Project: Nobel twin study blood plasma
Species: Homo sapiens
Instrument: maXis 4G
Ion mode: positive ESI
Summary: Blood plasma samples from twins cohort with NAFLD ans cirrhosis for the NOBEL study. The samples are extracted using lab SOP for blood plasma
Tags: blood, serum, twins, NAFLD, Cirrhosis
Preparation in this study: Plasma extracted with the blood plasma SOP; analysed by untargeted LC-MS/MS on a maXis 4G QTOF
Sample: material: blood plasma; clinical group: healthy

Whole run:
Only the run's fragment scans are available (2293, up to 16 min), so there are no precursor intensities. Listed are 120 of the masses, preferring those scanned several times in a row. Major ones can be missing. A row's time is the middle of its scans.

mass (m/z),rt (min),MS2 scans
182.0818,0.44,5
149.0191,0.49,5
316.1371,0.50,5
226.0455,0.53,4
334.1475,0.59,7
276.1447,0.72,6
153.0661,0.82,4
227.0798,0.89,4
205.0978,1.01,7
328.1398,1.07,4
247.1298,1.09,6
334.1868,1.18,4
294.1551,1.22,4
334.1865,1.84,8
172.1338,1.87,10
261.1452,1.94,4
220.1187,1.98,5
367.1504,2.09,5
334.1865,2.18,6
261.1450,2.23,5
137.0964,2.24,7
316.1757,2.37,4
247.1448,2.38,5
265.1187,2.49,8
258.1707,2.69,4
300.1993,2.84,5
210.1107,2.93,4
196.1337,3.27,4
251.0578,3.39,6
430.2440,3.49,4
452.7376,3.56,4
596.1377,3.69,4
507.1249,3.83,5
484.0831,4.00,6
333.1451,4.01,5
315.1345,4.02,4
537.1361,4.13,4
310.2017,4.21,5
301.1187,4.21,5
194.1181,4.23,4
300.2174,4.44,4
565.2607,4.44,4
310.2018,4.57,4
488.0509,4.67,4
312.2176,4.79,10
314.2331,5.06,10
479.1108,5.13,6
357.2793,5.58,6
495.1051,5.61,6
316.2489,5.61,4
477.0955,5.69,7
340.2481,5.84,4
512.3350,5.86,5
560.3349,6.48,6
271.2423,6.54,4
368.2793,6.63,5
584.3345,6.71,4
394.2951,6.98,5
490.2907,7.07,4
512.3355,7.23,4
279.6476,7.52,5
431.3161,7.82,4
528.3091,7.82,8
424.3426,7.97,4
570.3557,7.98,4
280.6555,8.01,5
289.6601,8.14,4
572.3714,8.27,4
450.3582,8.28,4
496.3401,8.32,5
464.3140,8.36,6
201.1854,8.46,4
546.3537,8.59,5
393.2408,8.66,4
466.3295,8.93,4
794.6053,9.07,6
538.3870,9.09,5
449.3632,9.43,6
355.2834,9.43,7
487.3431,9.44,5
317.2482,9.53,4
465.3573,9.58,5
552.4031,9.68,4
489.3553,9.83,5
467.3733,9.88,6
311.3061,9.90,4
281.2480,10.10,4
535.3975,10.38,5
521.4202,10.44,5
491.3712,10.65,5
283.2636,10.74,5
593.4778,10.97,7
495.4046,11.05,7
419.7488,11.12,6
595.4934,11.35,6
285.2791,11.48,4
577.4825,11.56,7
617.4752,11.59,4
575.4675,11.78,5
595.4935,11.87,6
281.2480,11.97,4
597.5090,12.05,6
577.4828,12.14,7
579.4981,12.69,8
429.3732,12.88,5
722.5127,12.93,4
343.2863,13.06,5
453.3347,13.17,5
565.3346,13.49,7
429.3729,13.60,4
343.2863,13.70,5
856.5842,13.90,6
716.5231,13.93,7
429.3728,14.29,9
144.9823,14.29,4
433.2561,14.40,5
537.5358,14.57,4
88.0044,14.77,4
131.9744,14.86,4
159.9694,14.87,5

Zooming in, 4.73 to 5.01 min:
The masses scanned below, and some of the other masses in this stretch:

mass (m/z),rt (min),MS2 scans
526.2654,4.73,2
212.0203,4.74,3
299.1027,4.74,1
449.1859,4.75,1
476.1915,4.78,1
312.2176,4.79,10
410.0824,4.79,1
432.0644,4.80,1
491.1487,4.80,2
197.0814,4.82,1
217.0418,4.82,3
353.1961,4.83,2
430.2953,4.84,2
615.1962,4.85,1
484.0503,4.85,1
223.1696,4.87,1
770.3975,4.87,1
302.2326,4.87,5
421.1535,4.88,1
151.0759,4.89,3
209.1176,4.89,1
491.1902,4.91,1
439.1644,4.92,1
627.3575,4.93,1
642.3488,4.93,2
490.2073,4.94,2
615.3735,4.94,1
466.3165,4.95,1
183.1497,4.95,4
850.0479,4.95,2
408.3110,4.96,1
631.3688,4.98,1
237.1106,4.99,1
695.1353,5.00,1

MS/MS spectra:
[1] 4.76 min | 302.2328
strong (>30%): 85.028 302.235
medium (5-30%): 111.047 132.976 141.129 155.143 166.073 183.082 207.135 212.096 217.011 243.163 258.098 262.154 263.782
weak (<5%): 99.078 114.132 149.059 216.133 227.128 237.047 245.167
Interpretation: Ion formula probably C16H32NO4+.

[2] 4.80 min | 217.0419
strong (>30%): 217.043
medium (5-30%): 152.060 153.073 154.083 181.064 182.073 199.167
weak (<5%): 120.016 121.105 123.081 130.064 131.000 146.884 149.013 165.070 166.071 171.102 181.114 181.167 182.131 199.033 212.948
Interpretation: Ion formula probably C13H10ClO+.

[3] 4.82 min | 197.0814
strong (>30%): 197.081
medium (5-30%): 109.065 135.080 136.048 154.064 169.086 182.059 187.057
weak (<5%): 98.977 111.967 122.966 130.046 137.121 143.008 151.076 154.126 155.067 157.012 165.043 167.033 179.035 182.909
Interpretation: Composition C10H13O4+; not identified further.

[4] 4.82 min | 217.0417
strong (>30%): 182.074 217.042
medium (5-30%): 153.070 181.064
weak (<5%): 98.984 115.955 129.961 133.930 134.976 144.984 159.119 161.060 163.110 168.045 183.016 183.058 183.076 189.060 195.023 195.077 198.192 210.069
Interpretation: Ion formula probably C13H10ClO+.

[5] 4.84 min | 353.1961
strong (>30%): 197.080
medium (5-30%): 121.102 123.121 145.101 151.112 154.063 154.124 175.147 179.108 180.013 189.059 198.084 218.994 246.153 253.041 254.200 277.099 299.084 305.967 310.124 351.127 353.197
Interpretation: Ion formula probably C19H29O6+. A better scan would help confirm this.

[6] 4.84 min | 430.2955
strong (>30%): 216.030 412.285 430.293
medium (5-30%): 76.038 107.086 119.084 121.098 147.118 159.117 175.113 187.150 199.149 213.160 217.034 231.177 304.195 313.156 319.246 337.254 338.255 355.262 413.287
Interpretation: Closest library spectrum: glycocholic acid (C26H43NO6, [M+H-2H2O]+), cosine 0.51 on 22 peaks; too weak to name it. Neutral losses: H2O to 412.285. Fragments with one fitting formula: 159.117 C12H15+, 107.086 C8H11+.

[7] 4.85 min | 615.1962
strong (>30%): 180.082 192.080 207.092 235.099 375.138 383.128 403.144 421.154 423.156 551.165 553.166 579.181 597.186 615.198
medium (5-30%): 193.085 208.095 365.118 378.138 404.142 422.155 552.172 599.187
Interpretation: C31H30F3N2O8+ fits the precursor's mass; [M+H]+ of C31H29F3N2O8. Structure not assigned.

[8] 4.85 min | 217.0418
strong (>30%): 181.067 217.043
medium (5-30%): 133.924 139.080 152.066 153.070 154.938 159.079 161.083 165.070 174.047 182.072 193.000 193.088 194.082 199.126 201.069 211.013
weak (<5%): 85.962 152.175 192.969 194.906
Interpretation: Ion formula probably C13H10ClO+. A better scan would help confirm this.

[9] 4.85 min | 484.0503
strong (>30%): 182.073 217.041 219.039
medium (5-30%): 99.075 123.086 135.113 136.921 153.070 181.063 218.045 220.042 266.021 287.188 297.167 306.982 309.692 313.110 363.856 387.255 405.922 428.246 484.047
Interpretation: Fragments with one fitting formula: 135.113 C5H15N2O2+.

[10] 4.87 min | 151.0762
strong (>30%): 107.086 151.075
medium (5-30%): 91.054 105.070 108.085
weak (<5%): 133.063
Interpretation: Composition C9H11O2+; not identified further. A better scan would help confirm this.

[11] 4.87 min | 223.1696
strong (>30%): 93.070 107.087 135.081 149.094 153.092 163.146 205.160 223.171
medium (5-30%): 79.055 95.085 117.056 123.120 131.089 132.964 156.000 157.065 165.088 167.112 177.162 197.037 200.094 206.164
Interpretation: Composition C14H23O2+; not identified further. A better scan would help confirm this. Some main peaks are unassigned, so the spectrum may be mixed.

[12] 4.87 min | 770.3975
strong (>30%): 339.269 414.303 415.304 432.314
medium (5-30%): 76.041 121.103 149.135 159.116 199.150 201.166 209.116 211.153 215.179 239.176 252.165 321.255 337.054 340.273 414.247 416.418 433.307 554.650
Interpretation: Ion formula probably C38H60NO15+. A better scan would help confirm this.

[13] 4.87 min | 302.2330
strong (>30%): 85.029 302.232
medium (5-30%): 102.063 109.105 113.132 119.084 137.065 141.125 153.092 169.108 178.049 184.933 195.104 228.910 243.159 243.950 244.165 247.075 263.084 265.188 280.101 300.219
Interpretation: Ion formula probably C16H32NO4+.

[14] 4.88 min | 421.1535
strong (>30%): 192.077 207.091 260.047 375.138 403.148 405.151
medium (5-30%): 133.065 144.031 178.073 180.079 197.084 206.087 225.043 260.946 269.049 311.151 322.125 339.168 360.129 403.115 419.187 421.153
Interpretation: Tentatively Losartan Carboxaldehyde, CCCCc1nc(Cl)c(C=O)n1Cc1ccc(-c2ccccc2-c2nn[nH]n2)cc1 (C22H21ClN6O, [M+H]+).

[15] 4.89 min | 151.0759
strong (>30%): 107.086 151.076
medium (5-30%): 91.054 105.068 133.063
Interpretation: Composition C9H11O2+; not identified further. A better scan would help confirm this.

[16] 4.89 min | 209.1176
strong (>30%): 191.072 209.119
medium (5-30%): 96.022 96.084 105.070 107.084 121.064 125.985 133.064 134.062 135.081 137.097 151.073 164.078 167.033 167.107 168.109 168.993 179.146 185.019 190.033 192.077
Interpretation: Composition C12H17O3+; not identified further.

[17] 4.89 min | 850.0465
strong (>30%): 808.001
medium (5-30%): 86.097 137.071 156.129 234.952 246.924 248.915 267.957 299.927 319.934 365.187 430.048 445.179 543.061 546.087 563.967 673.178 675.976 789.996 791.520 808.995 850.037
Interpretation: Neutral losses: C3H6 to 808.001. Fragments with one fitting formula: 86.097 C5H12N+.

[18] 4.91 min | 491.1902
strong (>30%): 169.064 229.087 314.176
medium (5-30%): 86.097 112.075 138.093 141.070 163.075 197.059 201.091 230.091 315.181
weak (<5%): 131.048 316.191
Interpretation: Fragments with one fitting formula: 141.070 C11H9+, 86.097 C5H12N+.

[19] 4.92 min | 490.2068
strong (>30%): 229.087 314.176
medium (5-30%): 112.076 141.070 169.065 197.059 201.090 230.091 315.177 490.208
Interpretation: Likely formula C25H31NO9 ([M+H]+, ion C25H32NO9+). Likely class: Organooxygen compounds.
Ranked candidates for C25H31NO9 [M+H]+:
COc1cc(C=CC=CC=CC(=O)N2CCCCC2)ccc1OC1OC(C(=O)O)C(O)C(O)C1O (in silico) (15%)
none of these (85%)

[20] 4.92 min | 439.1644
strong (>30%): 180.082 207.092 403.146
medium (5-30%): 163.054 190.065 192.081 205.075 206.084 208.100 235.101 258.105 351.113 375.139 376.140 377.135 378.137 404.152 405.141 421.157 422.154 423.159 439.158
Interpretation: Likely formula C22H23ClN6O2 ([M+H]+, ion C22H24ClN6O2+). Likely class: Azoles.
Ranked candidates for C22H23ClN6O2 [M+H]+:
CC(O)CCc1nc(Cl)c(CO)n1Cc1ccc(-c2ccccc2-c2nn[nH]n2)cc1 (19%)
CCCC(O)c1nc(Cl)c(CO)n1Cc1ccc(-c2ccccc2-c2nn[nH]n2)cc1 (15%)
none of these (66%)

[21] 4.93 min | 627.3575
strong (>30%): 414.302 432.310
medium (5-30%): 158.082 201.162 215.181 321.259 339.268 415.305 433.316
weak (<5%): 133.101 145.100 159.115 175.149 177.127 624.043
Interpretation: Tentatively Glycochenodeoxycholic acid 3-glucuronide, CC(CCC(=O)NCC(=O)O)C1CCC2C3C(O)CC4CC(OC5OC(C(=O)O)C(O)C(O)C5O)CCC4(C)C3CCC12C or a related isomer (C32H51NO11, [M+H]+). What was isolated is the M+1 isotope of that ion.

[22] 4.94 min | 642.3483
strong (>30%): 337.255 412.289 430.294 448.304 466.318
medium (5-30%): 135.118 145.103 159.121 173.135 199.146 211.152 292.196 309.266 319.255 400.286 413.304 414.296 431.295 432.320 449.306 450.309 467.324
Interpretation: Ion formula probably C32H52NO12+.
Ranked candidates for C32H51NO12 [M+H]+:
CC(CCC(=O)NCC(=O)O)C1CCC2C3C(O)CC4CC(OC5OC(C(=O)O)C(O)C(O)C5O)CCC4(C)C3CC(O)C12C (32%)
none of these (68%)

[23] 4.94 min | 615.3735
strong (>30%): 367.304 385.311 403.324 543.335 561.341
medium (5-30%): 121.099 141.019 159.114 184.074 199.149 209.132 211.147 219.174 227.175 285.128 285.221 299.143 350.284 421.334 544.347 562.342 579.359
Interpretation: Ion formula probably C32H55O11+.

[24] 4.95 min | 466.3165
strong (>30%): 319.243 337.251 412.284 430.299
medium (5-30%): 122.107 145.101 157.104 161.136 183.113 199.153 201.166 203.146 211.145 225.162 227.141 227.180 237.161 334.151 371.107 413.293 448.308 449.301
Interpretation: Composition C26H44NO6+; not identified further. Likely class: Steroids and steroid derivatives.

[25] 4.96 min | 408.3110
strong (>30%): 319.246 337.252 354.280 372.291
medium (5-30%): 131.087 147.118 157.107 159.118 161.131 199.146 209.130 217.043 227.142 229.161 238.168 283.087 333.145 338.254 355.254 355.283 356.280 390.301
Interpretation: Likely formula C24H41NO4 ([M+H]+, ion C24H42NO4+).

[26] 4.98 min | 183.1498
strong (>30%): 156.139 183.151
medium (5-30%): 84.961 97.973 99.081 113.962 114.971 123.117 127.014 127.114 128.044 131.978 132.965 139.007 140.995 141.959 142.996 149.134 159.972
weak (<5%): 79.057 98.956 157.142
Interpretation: Ion formula probably C10H19N2O+.

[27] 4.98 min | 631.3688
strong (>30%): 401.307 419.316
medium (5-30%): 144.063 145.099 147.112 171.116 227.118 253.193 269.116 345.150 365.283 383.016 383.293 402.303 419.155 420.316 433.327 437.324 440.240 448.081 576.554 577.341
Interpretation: Ion formula probably C32H55O12+. A better scan would help confirm this.

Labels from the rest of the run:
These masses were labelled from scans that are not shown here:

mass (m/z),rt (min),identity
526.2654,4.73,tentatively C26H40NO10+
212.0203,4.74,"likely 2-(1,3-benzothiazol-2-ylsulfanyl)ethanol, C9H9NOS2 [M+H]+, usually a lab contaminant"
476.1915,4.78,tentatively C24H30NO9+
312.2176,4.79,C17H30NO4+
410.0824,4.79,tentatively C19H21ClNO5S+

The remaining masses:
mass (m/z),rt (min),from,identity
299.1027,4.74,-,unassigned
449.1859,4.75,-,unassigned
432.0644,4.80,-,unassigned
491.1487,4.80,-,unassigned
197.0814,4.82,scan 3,probably C10H13O4+
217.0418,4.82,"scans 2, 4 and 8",tentatively C13H10ClO+
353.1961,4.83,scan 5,tentatively C19H29O6+
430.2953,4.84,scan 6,unassigned
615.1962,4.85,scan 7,probably C31H29F3N2O8 [M+H]+
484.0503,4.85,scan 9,unassigned
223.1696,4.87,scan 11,probably C14H23O2+ (the spectrum may be mixed)
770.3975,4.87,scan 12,tentatively C38H60NO15+
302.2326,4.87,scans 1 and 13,tentatively C16H32NO4+
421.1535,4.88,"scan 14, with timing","tentatively Losartan Carboxaldehyde, C22H21ClN6O [M+H]+, though it may just be [M+H-H2O]+ of the molecule that gives 439.1644 (C22H23ClN6O2)"
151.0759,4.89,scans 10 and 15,probably C9H11O2+
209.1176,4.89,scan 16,probably C12H17O3+
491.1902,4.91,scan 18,unassigned
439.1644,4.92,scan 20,probably C22H23ClN6O2 [M+H]+
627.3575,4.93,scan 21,perhaps an isotope peak of C32H52NO11+
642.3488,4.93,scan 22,tentatively C32H52NO12+
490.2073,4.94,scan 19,probably C25H31NO9 [M+H]+
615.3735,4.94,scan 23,tentatively C32H55O11+
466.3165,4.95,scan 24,C26H44NO6+
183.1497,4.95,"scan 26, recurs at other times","tentatively C10H19N2O+ (perhaps background, or a peak's tail)"
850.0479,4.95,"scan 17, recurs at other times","unassigned (perhaps background, or a peak's tail)"
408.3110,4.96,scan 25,probably C24H41NO4 [M+H]+
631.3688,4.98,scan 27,tentatively C32H55O12+
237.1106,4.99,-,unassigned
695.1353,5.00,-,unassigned